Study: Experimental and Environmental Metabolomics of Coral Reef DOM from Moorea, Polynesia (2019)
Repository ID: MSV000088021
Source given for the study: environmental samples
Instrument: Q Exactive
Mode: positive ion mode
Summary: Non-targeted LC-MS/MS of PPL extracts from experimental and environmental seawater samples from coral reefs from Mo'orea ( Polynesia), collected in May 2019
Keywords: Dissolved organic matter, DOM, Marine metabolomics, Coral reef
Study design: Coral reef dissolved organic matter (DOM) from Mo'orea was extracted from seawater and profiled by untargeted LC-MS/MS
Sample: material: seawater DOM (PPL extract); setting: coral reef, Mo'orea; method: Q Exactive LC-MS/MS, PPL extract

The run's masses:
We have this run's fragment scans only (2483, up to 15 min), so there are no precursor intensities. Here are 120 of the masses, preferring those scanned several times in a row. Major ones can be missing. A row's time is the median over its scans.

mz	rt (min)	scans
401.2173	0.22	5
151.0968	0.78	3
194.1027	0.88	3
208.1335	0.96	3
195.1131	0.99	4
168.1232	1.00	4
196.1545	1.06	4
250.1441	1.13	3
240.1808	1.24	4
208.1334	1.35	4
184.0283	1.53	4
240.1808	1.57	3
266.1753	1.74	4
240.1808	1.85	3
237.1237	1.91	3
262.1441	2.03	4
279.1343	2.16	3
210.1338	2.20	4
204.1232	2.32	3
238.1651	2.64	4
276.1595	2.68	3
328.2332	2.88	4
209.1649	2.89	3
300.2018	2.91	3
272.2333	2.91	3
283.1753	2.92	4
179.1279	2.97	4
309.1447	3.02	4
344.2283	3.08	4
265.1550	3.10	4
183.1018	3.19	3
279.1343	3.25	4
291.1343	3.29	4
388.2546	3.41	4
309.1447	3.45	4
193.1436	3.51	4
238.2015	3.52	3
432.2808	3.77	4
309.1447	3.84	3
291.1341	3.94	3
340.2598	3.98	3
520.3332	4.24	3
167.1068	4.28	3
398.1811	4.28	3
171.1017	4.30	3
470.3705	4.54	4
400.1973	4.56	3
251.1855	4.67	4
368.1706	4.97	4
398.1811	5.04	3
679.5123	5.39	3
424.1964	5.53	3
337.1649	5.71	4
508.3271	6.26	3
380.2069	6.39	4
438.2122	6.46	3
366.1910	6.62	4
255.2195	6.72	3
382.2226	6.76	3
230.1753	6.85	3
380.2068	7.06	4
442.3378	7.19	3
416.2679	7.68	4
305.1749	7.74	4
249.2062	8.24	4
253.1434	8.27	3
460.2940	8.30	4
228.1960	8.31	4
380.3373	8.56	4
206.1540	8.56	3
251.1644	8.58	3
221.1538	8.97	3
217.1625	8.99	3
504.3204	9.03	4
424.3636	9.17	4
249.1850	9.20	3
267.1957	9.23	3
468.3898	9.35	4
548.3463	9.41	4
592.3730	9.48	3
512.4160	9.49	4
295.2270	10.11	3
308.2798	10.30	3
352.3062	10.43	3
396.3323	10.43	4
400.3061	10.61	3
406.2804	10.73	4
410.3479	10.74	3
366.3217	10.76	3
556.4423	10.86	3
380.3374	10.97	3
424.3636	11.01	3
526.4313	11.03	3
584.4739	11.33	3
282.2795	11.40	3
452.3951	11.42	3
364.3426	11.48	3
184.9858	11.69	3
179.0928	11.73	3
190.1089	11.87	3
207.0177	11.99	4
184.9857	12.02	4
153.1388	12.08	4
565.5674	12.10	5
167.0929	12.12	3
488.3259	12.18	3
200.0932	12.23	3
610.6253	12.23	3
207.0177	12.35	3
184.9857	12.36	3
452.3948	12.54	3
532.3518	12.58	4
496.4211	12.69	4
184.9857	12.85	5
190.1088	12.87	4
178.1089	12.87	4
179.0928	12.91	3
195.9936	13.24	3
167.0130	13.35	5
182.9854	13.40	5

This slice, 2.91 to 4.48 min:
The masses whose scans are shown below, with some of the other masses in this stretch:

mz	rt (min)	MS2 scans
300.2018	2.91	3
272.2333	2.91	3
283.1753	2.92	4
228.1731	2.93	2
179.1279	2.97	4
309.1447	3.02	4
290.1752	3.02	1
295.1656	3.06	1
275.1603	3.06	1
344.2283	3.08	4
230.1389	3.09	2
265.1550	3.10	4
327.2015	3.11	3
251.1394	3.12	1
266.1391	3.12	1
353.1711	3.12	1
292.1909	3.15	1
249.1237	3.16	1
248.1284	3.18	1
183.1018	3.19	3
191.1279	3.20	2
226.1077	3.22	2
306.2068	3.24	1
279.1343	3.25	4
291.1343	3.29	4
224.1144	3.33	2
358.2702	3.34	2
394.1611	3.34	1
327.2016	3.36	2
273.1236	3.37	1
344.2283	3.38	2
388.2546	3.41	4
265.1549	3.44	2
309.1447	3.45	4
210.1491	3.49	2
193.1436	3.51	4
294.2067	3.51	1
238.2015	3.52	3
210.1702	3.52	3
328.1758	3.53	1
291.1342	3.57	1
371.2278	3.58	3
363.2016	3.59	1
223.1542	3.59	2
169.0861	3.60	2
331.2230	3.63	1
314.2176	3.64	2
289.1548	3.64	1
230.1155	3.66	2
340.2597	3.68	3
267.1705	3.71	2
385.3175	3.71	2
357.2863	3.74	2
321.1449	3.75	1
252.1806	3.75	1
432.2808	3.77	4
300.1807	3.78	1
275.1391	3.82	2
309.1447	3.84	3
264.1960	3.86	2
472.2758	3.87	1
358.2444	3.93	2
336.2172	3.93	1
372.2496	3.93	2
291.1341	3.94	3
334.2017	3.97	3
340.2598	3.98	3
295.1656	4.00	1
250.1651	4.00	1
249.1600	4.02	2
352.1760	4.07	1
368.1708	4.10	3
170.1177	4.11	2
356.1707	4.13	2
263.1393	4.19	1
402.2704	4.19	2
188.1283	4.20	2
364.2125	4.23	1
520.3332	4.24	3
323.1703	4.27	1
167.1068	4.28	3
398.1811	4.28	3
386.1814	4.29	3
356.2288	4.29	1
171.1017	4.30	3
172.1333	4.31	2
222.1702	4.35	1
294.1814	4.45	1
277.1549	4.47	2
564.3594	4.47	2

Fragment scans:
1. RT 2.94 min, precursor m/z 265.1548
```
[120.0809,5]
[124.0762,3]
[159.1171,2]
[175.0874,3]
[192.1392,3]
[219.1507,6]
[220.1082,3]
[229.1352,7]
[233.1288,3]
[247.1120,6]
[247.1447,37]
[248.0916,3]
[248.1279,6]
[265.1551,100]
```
Composition C14H21N2O3+; not identified further.
Peak formulas, by exact mass: m/z 120.0809 C8H10N+; m/z 124.0762 C7H10NO+; m/z 159.1171 C12H15+; m/z 175.0874 C10H11N2O+ (C4H10O2 lost); m/z 192.1392 C12H18NO+ (C2H3NO2 lost); m/z 233.1288 C13H17N2O2+ (CH4O lost); m/z 247.1447 C14H19N2O2+ (H2O lost); m/z 248.1279 C14H18NO3+ (NH3 lost); m/z 265.1551 precursor

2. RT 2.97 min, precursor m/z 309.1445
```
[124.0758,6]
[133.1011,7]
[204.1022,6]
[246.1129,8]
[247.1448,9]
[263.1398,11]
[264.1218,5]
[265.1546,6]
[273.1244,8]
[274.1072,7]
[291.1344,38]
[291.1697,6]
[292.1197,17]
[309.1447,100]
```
Composition C15H21N2O5+; not identified further.
Peak formulas, by exact mass: m/z 124.0758 C7H10NO+; m/z 133.1011 C10H13+; m/z 204.1022 C12H14NO2+; m/z 246.1129 C14H16NO3+ (CH5NO2 lost); m/z 247.1448 C14H19N2O2+ (CH2O3 lost); m/z 263.1398 C14H19N2O3+ (CH2O2 lost); m/z 265.1546 C14H21N2O3+ (CO2 lost); m/z 273.1244 C15H17N2O3+ (2 H2O lost); m/z 274.1072 C15H16NO4+ (H2O + NH3 lost); m/z 291.1344 C15H19N2O4+ (H2O lost); m/z 309.1447 precursor

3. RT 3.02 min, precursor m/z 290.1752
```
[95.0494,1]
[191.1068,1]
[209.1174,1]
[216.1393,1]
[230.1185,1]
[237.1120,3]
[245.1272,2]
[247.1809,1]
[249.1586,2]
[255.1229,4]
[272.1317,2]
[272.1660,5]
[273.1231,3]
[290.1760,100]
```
Composition C17H24NO3+; not identified further.
Peak formulas, by exact mass: m/z 95.0494 C6H7O+; m/z 191.1068 C12H15O2+ (C5H9NO lost); m/z 209.1174 C12H17O3+ (C5H7N lost); m/z 216.1393 C14H18NO+ (C3H6O2 lost); m/z 230.1185 C14H16NO2+ (C3H8O lost); m/z 290.1760 precursor

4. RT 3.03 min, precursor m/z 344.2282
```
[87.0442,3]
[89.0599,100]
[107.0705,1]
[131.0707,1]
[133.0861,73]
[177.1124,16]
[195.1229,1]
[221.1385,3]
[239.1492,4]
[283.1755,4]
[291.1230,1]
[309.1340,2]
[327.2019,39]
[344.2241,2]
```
heptaethylene glycol, OCCOCCOCCOCCOCCOCCOCCO; C14H30O8, [M+NH4]+. No standard was run. Likely class: Organooxygen compounds.
Structure candidates for C14H30O8 [M+NH4]+, most likely first: heptaethylene glycol, OCCOCCOCCOCCOCCOCCOCCO (0.96); other (0.04)
Peak formulas, by exact mass: m/z 89.0599 C4H9O2+ (*CCOCCO); m/z 133.0861 C6H13O3+ (*CCOCCOCCO); m/z 177.1124 C8H17O4+ (*CCOCCOCCOCCO); m/z 327.2019 C14H31O8+ (NH3 lost)

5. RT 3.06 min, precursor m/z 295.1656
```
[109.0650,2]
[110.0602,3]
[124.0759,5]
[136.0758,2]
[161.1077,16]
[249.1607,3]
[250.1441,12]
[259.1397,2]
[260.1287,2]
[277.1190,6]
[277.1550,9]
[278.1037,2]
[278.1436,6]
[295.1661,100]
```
Composition C15H23N2O4+; not identified further.
Peak formulas, by exact mass: m/z 109.0650 C7H9O+; m/z 110.0602 C6H8NO+; m/z 124.0759 C7H10NO+; m/z 136.0758 C8H10NO+; m/z 161.1077 C10H13N2+; m/z 249.1607 C14H21N2O2+ (CH2O2 lost); m/z 250.1441 C14H20NO3+ (CH3NO lost); m/z 260.1287 C15H18NO3+ (H2O + NH3 lost); m/z 277.1550 C15H21N2O3+ (H2O lost); m/z 295.1661 precursor

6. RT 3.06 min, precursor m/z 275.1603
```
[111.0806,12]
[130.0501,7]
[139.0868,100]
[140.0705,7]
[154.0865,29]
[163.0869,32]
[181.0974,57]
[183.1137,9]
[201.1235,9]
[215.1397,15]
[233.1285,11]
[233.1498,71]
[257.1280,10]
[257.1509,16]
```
Composition C12H23N2O5+; not identified further.
Peak formulas, by exact mass: m/z 111.0806 C7H11O+; m/z 130.0501 C5H8NO3+; m/z 139.0868 C7H11N2O+; m/z 140.0705 C7H10NO2+; m/z 154.0865 C8H12NO2+; m/z 163.0869 C9H11N2O+; m/z 181.0974 C9H13N2O2+; m/z 183.1137 C9H15N2O2+ (C3H8O3 lost); m/z 201.1235 C9H17N2O3+ (C3H6O2 lost); m/z 215.1397 C10H19N2O3+ (C2H4O2 lost); m/z 233.1498 C10H21N2O4+ (C2H2O lost)

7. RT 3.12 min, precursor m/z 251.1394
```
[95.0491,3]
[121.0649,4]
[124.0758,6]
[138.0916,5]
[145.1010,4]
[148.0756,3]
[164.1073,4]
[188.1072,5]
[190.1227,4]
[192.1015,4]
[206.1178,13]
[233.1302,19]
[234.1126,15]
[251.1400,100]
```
Ion C13H19N2O3+, likely [M+H]+ of C13H18N2O3; structure open.
Peak formulas, by exact mass: m/z 95.0491 C6H7O+; m/z 121.0649 C8H9O+; m/z 124.0758 C7H10NO+; m/z 138.0916 C8H12NO+; m/z 145.1010 C11H13+; m/z 148.0756 C9H10NO+; m/z 164.1073 C10H14NO+ (C3H5NO2 lost); m/z 188.1072 C12H14NO+ (CH5NO2 lost); m/z 190.1227 C12H16NO+ (CH3NO2 lost); m/z 192.1015 C11H14NO2+ (C2H5NO lost); m/z 206.1178 C12H16NO2+ (CH3NO lost); m/z 234.1126 C13H16NO3+ (NH3 lost); m/z 251.1400 precursor

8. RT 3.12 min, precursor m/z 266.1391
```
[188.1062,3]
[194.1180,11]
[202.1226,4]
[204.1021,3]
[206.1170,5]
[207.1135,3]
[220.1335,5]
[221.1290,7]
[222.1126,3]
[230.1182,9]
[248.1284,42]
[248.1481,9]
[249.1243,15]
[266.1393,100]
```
Composition C14H20NO4+; not identified further.
Peak formulas, by exact mass: m/z 188.1062 C12H14NO+ (C2H6O3 lost); m/z 194.1180 C11H16NO2+ (C3H4O2 lost); m/z 202.1226 C13H16NO+ (CH2O2 + H2O lost); m/z 204.1021 C12H14NO2+ (C2H6O2 lost); m/z 206.1170 C12H16NO2+ (C2H4O2 lost); m/z 220.1335 C13H18NO2+ (CH2O2 lost); m/z 222.1126 C12H16NO3+ (C2H4O lost); m/z 230.1182 C14H16NO2+ (2 H2O lost); m/z 248.1284 C14H18NO3+ (H2O lost); m/z 266.1393 precursor

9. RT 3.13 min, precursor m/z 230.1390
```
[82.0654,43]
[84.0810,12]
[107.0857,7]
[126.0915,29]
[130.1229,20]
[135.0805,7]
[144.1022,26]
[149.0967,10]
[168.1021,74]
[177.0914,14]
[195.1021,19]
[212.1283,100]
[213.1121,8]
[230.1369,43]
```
Ion C11H20NO4+, likely [M+H]+ of C11H19NO4; structure open.
Peak formulas, by exact mass: m/z 82.0654 C5H8N+; m/z 84.0810 C5H10N+; m/z 107.0857 C8H11+; m/z 126.0915 C7H12NO+; m/z 130.1229 C7H16NO+; m/z 135.0805 C9H11O+; m/z 144.1022 C7H14NO2+ (C4H6O2 lost); m/z 149.0967 C10H13O+; m/z 168.1021 C9H14NO2+ (C2H6O2 lost); m/z 177.0914 C11H13O2+ (2 H2O + NH3 lost); m/z 195.1021 C11H15O3+ (H2O + NH3 lost); m/z 212.1283 C11H18NO3+ (H2O lost); m/z 213.1121 C11H17O4+ (NH3 lost); m/z 230.1369 precursor

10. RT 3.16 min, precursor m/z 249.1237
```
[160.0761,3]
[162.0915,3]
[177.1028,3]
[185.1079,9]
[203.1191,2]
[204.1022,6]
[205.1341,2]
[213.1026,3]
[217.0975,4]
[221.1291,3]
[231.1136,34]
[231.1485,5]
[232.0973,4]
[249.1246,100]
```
Composition C13H17N2O3+; not identified further.
Peak formulas, by exact mass: m/z 160.0761 C10H10NO+ (C3H7NO2 lost); m/z 162.0915 C10H12NO+ (C3H5NO2 lost); m/z 177.1028 C10H13N2O+ (C3H4O2 lost); m/z 185.1079 C12H13N2+ (CH2O2 + H2O lost); m/z 203.1191 C12H15N2O+ (CH2O2 lost); m/z 204.1022 C12H14NO2+ (CH3NO lost); m/z 205.1341 C12H17N2O+ (CO2 lost); m/z 213.1026 C13H13N2O+ (2 H2O lost); m/z 217.0975 C12H13N2O2+ (CH4O lost); m/z 221.1291 C12H17N2O2+ (CO lost); m/z 231.1136 C13H15N2O2+ (H2O lost); m/z 232.0973 C13H14NO3+ (NH3 lost); m/z 249.1246 precursor

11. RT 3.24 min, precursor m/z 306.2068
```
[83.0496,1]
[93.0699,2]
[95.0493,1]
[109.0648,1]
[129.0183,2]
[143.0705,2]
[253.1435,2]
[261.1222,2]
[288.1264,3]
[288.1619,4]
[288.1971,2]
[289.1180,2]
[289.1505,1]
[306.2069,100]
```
Composition C18H28NO3+; not identified further.
Structure candidates for C18H27NO3 [M+H]+, most likely first: CC12C=CC(=O)CC1CCC1C2NCC2(C)C(O)C(O)CC12 (0.10); CC12C=CC(O)=CC1CCC1C2OCC2(C)C(N)C(O)CC12 (0.05); CC12C=CC(O)=CC1CCC1C2NCC2(C)C(O)C(O)CC12 (0.04); other (0.81)
Peak formulas, by exact mass: m/z 83.0496 C5H7O+; m/z 93.0699 C7H9+; m/z 95.0493 C6H7O+; m/z 109.0648 C7H9O+; m/z 143.0705 C7H11O3+; m/z 288.1971 C18H26NO2+ (H2O lost); m/z 306.2069 precursor

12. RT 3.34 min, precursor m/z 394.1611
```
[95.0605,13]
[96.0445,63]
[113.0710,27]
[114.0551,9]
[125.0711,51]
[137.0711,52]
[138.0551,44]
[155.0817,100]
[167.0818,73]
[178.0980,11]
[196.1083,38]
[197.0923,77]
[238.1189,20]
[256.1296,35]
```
Best ion formula, uncertain: C18H24N3O7+.
Peak formulas, by exact mass: m/z 95.0605 C5H7N2+; m/z 96.0445 C5H6NO+; m/z 113.0710 C5H9N2O+; m/z 114.0551 C5H8NO2+; m/z 125.0711 C6H9N2O+; m/z 137.0711 C7H9N2O+; m/z 138.0551 C7H8NO2+; m/z 155.0817 C7H11N2O2+; m/z 167.0818 C8H11N2O2+; m/z 178.0980 C9H12N3O+; m/z 196.1083 C9H14N3O2+; m/z 197.0923 C9H13N2O3+; m/z 238.1189 C11H16N3O3+; m/z 256.1296 C11H18N3O4+

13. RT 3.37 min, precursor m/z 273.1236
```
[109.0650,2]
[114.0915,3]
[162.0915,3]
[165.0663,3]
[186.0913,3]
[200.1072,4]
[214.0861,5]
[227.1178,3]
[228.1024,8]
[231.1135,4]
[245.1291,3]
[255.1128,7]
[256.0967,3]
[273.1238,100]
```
Composition C15H17N2O3+; not identified further.
Peak formulas, by exact mass: m/z 109.0650 C7H9O+; m/z 114.0915 C6H12NO+; m/z 162.0915 C10H12NO+; m/z 165.0663 C8H9N2O2+; m/z 186.0913 C12H12NO+ (C3H5NO2 lost); m/z 200.1072 C13H14NO+ (C2H3NO2 lost); m/z 214.0861 C13H12NO2+ (C2H5NO lost); m/z 227.1178 C14H15N2O+ (CH2O2 lost); m/z 228.1024 C14H14NO2+ (CH3NO lost); m/z 231.1135 C13H15N2O2+ (C2H2O lost); m/z 245.1291 C14H17N2O2+ (CO lost); m/z 255.1128 C15H15N2O2+ (H2O lost); m/z 256.0967 C15H14NO3+ (NH3 lost); m/z 273.1238 precursor

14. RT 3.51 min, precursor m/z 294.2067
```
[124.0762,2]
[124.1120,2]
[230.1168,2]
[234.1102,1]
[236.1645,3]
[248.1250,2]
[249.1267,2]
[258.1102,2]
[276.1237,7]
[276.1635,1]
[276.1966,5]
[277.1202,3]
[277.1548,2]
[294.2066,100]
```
Best ion formula, uncertain: C17H28NO3+.

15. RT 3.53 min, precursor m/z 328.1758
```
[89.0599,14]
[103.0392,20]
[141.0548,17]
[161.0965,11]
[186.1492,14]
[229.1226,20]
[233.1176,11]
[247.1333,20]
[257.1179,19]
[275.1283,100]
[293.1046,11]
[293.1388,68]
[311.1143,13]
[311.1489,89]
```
Ion C16H26NO6+, likely [M+NH4]+ of C16H22O6; structure open.
Peak formulas, by exact mass: m/z 89.0599 C4H9O2+; m/z 103.0392 C4H7O3+; m/z 141.0548 C7H9O3+; m/z 161.0965 C11H13O+; m/z 186.1492 C10H20NO2+; m/z 229.1226 C15H17O2+; m/z 233.1176 C14H17O3+; m/z 247.1333 C15H19O3+; m/z 257.1179 C16H17O3+; m/z 275.1283 C16H19O4+ (2 H2O + NH3 lost); m/z 293.1388 C16H21O5+ (H2O + NH3 lost); m/z 311.1489 C16H23O6+ (NH3 lost)

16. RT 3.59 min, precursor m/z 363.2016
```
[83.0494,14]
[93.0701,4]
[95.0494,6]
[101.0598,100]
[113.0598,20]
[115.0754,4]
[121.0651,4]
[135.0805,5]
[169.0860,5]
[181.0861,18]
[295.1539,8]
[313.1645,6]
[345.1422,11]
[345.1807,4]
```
Composition C17H31O8+; not identified further. This ion alone may not settle the call.
Peak formulas, by exact mass: m/z 83.0494 C5H7O+; m/z 95.0494 C6H7O+; m/z 101.0598 C5H9O2+; m/z 113.0598 C6H9O2+; m/z 121.0651 C8H9O+; m/z 135.0805 C9H11O+; m/z 169.0860 C9H13O3+; m/z 181.0861 C10H13O3+; m/z 295.1539 C16H23O5+; m/z 313.1645 C16H25O6+

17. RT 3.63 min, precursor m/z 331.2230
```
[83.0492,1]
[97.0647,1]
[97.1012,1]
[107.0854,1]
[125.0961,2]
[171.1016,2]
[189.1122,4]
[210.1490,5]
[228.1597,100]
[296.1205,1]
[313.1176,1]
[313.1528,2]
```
Best ion formula, uncertain: C16H31N2O5+.
Peak formulas, by exact mass: m/z 210.1490 C12H20NO2+; m/z 228.1597 C12H22NO3+

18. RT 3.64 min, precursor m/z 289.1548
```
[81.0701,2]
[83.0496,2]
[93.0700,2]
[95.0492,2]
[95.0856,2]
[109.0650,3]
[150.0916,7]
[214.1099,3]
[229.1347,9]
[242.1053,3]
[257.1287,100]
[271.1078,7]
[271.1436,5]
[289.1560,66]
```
Composition C16H21N2O3+; not identified further.
Peak formulas, by exact mass: m/z 150.0916 C9H12NO+; m/z 229.1347 C14H17N2O+ (C2H4O2 lost); m/z 257.1287 C15H17N2O2+ (CH4O lost); m/z 271.1436 C16H19N2O2+ (H2O lost); m/z 289.1560 precursor

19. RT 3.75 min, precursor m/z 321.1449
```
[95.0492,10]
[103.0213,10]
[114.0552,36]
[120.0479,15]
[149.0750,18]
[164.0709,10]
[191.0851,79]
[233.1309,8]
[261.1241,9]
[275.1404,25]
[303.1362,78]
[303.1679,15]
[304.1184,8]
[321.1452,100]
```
Ion C16H21N2O5+, likely [M+H]+ of C16H20N2O5; structure open.

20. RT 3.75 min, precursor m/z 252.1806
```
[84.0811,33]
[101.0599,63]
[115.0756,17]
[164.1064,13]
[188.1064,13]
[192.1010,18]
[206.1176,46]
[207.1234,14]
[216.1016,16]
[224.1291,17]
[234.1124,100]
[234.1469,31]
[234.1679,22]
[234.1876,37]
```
Not annotated.

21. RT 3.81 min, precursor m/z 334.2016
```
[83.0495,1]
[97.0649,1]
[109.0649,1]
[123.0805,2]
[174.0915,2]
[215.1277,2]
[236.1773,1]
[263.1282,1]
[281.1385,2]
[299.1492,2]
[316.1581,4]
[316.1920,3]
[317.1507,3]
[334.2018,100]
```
Ion C19H28NO4+, likely [M+H]+ of C19H27NO4; structure open.
Peak formulas, by exact mass: m/z 83.0495 C5H7O+; m/z 97.0649 C6H9O+; m/z 109.0649 C7H9O+; m/z 123.0805 C8H11O+; m/z 174.0915 C11H12NO+; m/z 215.1277 C11H19O4+; m/z 236.1773 C15H24O2+•; m/z 263.1282 C15H19O4+ (C4H9N lost); m/z 316.1920 C19H26NO3+ (H2O lost); m/z 334.2018 precursor

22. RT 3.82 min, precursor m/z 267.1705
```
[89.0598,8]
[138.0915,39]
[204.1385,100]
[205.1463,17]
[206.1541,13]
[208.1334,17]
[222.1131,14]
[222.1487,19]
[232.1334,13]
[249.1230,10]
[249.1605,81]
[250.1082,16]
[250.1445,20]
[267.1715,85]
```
Composition C14H23N2O3+; not identified further.
Peak formulas, by exact mass: m/z 138.0915 C8H12NO+; m/z 204.1385 C13H18NO+ (CH5NO2 lost); m/z 205.1463 C13H19NO+•; m/z 206.1541 C13H20NO+ (CH3NO2 lost); m/z 208.1334 C12H18NO2+ (C2H5NO lost); m/z 222.1131 C12H16NO3+ (C2H7N lost); m/z 222.1487 C13H20NO2+ (CH3NO lost); m/z 232.1334 C14H18NO2+ (H2O + NH3 lost); m/z 249.1605 C14H21N2O2+ (H2O lost); m/z 250.1445 C14H20NO3+ (NH3 lost); m/z 267.1715 precursor

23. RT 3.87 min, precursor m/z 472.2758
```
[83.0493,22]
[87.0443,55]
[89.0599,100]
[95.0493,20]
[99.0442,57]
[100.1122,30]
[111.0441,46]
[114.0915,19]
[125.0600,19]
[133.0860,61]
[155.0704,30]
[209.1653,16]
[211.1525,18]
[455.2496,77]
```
Composition C20H42NO11+; not identified further.
Peak formulas, by exact mass: m/z 83.0493 C5H7O+; m/z 87.0443 C4H7O2+; m/z 89.0599 C4H9O2+; m/z 95.0493 C6H7O+; m/z 99.0442 C5H7O2+; m/z 111.0441 C6H7O2+; m/z 125.0600 C7H9O2+; m/z 133.0860 C6H13O3+; m/z 155.0704 C8H11O3+; m/z 455.2496 C20H39O11+ (NH3 lost)

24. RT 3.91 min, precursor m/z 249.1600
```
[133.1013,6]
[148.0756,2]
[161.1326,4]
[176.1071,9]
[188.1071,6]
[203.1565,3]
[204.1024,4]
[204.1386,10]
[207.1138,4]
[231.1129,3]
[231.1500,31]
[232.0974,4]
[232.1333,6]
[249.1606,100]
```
Best ion formula, uncertain: C14H21N2O2+.
Peak formulas, by exact mass: m/z 133.1013 C10H13+; m/z 148.0756 C9H10NO+; m/z 161.1326 C12H17+ (C2H4N2O2 lost); m/z 176.1071 C11H14NO+ (C3H7NO lost); m/z 188.1071 C12H14NO+ (C2H7NO lost); m/z 204.1024 C12H14NO2+ (C2H7N lost); m/z 204.1386 C13H18NO+ (CH3NO lost); m/z 207.1138 C11H15N2O2+ (C3H6 lost); m/z 231.1500 C14H19N2O+ (H2O lost); m/z 232.1333 C14H18NO2+ (NH3 lost); m/z 249.1606 precursor

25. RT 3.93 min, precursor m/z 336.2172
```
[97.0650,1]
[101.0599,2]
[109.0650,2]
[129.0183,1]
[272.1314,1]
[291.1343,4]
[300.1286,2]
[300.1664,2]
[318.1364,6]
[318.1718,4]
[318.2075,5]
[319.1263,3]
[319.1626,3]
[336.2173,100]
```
Best ion formula, uncertain: C19H30NO4+.
Peak formulas, by exact mass: m/z 97.0650 C6H9O+; m/z 101.0599 C5H9O2+; m/z 109.0650 C7H9O+; m/z 129.0183 C5H5O4+; m/z 318.2075 C19H28NO3+ (H2O lost); m/z 336.2173 precursor

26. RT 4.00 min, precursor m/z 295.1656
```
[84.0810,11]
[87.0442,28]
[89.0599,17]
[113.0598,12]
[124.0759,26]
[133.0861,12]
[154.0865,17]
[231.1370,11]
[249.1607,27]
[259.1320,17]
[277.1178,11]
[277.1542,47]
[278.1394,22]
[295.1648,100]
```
Composition C15H23N2O4+; not identified further.
Peak formulas, by exact mass: m/z 84.0810 C5H10N+; m/z 87.0442 C4H7O2+; m/z 113.0598 C6H9O2+; m/z 124.0759 C7H10NO+; m/z 154.0865 C8H12NO2+; m/z 249.1607 C14H21N2O2+ (CH2O2 lost); m/z 277.1542 C15H21N2O3+ (H2O lost); m/z 278.1394 C15H20NO4+ (NH3 lost); m/z 295.1648 precursor

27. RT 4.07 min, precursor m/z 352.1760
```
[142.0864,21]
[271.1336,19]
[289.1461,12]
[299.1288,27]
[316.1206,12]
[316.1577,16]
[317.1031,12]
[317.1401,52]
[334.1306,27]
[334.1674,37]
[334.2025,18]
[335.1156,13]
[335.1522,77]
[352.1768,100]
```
Composition C18H26NO6+; not identified further.

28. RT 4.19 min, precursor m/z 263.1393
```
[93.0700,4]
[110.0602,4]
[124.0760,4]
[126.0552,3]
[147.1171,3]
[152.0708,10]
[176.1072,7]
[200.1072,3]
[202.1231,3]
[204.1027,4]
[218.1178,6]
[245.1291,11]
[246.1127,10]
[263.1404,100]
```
Composition C14H19N2O3+; not identified further.
Peak formulas, by exact mass: m/z 93.0700 C7H9+; m/z 110.0602 C6H8NO+; m/z 124.0760 C7H10NO+; m/z 126.0552 C6H8NO2+; m/z 147.1171 C11H15+; m/z 152.0708 C8H10NO2+; m/z 176.1072 C11H14NO+ (C3H5NO2 lost); m/z 200.1072 C13H14NO+ (CH5NO2 lost); m/z 202.1231 C13H16NO+ (CH3NO2 lost); m/z 204.1027 C12H14NO2+ (C2H5NO lost); m/z 218.1178 C13H16NO2+ (CH3NO lost); m/z 245.1291 C14H17N2O2+ (H2O lost); m/z 246.1127 C14H16NO3+ (NH3 lost); m/z 263.1404 precursor

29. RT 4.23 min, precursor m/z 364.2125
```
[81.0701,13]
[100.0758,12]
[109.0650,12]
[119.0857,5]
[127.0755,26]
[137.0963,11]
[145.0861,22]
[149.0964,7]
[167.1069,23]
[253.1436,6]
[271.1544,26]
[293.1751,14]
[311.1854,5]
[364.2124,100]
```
Composition C20H30NO5+; not identified further.
Peak formulas, by exact mass: m/z 81.0701 C6H9+; m/z 100.0758 C5H10NO+; m/z 109.0650 C7H9O+; m/z 119.0857 C9H11+; m/z 127.0755 C7H11O2+; m/z 137.0963 C9H13O+; m/z 145.0861 C7H13O3+; m/z 149.0964 C10H13O+; m/z 167.1069 C10H15O2+; m/z 253.1436 C14H21O4+; m/z 271.1544 C14H23O5+ (C6H7N lost); m/z 293.1751 C17H25O4+ (C3H5NO lost); m/z 311.1854 C17H27O5+ (C3H3N lost); m/z 364.2124 precursor

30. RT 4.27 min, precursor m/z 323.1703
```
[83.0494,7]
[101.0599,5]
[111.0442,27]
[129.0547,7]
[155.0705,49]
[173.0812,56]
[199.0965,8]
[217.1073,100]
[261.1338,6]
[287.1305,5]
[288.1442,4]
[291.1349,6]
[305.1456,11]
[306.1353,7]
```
Composition C14H27O8+; not identified further.
Peak formulas, by exact mass: m/z 83.0494 C5H7O+; m/z 101.0599 C5H9O2+; m/z 111.0442 C6H7O2+; m/z 129.0547 C6H9O3+; m/z 155.0705 C8H11O3+; m/z 173.0812 C8H13O4+; m/z 217.1073 C10H17O5+; m/z 261.1338 C12H21O6+ (C2H6O2 lost)

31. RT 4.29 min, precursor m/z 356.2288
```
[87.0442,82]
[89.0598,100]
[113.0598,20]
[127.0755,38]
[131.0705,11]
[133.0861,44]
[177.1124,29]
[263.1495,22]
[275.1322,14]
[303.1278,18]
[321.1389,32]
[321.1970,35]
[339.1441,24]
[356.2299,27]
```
Ion C15H34NO8+, likely [M+NH4]+ of C15H30O8; structure open.
Peak formulas, by exact mass: m/z 87.0442 C4H7O2+; m/z 89.0598 C4H9O2+; m/z 113.0598 C6H9O2+; m/z 127.0755 C7H11O2+; m/z 131.0705 C6H11O3+; m/z 133.0861 C6H13O3+; m/z 177.1124 C8H17O4+; m/z 263.1495 C12H23O6+; m/z 356.2299 precursor

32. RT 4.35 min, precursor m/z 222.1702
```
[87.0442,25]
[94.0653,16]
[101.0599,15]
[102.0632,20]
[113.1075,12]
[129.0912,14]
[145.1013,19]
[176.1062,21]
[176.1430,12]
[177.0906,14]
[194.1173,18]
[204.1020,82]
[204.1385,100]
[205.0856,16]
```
Small ions: 113.1075 C6H13N2+.

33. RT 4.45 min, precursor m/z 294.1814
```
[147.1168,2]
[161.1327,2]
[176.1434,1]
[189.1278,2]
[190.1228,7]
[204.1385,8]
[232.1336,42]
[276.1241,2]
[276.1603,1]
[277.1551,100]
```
Composition C15H24N3O3+; not identified further.
Peak formulas, by exact mass: m/z 190.1228 C12H16NO+; m/z 204.1385 C13H18NO+ (C2H6N2O2 lost); m/z 232.1336 C14H18NO2+ (CH6N2O lost); m/z 277.1551 C15H21N2O3+ (NH3 lost)

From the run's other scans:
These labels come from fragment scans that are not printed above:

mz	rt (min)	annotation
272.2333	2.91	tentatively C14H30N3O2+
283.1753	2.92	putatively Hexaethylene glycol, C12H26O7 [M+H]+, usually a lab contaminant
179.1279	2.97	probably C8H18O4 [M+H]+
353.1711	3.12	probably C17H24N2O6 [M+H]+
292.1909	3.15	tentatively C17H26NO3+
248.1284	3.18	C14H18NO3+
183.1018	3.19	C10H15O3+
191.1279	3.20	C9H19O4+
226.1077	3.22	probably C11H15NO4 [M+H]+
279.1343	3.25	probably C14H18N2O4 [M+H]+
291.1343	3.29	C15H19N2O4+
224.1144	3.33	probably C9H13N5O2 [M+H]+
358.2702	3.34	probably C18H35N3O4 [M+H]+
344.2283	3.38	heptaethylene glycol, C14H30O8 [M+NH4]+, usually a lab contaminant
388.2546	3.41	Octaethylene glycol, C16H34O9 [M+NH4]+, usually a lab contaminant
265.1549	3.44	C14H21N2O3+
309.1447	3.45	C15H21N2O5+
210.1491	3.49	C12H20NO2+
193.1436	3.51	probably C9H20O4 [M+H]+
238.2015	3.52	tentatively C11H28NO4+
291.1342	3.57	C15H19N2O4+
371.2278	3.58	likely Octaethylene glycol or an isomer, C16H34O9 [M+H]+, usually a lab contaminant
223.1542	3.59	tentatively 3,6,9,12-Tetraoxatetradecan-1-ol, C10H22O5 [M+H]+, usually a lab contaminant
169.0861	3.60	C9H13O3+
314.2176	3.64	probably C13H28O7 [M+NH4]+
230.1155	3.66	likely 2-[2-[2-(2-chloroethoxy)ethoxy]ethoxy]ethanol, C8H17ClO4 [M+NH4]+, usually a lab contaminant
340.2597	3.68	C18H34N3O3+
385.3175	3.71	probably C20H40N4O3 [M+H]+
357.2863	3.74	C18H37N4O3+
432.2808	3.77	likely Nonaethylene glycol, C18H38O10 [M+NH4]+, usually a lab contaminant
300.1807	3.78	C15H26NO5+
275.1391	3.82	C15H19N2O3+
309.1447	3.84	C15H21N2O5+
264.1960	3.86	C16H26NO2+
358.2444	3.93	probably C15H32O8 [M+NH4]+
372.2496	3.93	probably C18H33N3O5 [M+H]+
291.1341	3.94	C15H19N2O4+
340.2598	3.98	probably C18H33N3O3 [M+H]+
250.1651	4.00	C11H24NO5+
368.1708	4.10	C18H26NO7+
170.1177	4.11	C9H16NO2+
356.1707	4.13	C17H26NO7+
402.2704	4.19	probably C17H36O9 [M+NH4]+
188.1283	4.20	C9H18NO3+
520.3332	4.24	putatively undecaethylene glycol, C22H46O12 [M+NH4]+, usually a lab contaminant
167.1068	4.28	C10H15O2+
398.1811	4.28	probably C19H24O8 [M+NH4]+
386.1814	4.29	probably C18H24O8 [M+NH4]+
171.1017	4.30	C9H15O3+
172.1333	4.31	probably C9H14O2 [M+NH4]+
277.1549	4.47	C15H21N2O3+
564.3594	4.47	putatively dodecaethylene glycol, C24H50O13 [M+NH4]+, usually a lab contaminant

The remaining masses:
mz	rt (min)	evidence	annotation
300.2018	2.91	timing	probably [M+NH4]+ of the molecule that gives 283.1753 (putatively Hexaethylene glycol), usually a lab contaminant
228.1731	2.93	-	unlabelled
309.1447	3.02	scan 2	C15H21N2O5+
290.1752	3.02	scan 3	C17H24NO3+
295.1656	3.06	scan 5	C15H23N2O4+
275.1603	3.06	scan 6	C12H23N2O5+
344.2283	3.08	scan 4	heptaethylene glycol, C14H30O8 [M+NH4]+, usually a lab contaminant
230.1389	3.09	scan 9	probably C11H19NO4 [M+H]+
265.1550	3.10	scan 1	C14H21N2O3+
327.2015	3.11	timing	probably [M+H]+ of the molecule that gives 344.2283 (heptaethylene glycol), usually a lab contaminant
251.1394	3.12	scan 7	probably C13H18N2O3 [M+H]+
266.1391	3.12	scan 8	C14H20NO4+
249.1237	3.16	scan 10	C13H17N2O3+
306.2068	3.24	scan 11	C18H28NO3+
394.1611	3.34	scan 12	tentatively C18H24N3O7+
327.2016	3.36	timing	probably [M+H]+ of the molecule that gives 344.2283 (heptaethylene glycol), usually a lab contaminant
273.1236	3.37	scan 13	C15H17N2O3+
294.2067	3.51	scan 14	tentatively C17H28NO3+
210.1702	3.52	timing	probably [M+NH4]+ of the molecule that gives 193.1436 (C9H20O4)
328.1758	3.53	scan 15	probably C16H22O6 [M+NH4]+
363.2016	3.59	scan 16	probably C17H31O8+
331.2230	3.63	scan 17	tentatively C16H31N2O5+
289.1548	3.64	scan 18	C16H21N2O3+
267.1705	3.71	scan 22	C14H23N2O3+
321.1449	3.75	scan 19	probably C16H20N2O5 [M+H]+
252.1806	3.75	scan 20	unlabelled
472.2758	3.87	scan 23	C20H42NO11+
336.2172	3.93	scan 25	tentatively C19H30NO4+
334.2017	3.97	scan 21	probably C19H27NO4 [M+H]+
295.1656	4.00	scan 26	C15H23N2O4+
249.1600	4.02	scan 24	tentatively C14H21N2O2+
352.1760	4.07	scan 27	probably C18H26NO6+
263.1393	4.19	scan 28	C14H19N2O3+
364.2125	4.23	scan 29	C20H30NO5+
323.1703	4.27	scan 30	C14H27O8+
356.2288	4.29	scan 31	probably C15H30O8 [M+NH4]+
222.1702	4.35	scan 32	unlabelled
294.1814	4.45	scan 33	C15H24N3O3+

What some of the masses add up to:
- At 2.92 min, 2 masses probably come from one molecule, putatively Hexaethylene glycol (C12H26O7), usually a lab contaminant: 283.1753 [M+H]+ and 300.2018 [M+NH4]+.
- At 3.08 min, 2 masses probably come from one molecule, heptaethylene glycol (C14H30O8), usually a lab contaminant: 344.2283 [M+NH4]+ and 327.2015 [M+H]+.
- At 3.38 min, 2 masses probably come from one molecule, heptaethylene glycol (C14H30O8), usually a lab contaminant: 344.2283 [M+NH4]+ and 327.2016 [M+H]+.
- At 3.51 min, 2 masses probably come from one molecule, C9H20O4: 193.1436 [M+H]+ and 210.1702 [M+NH4]+.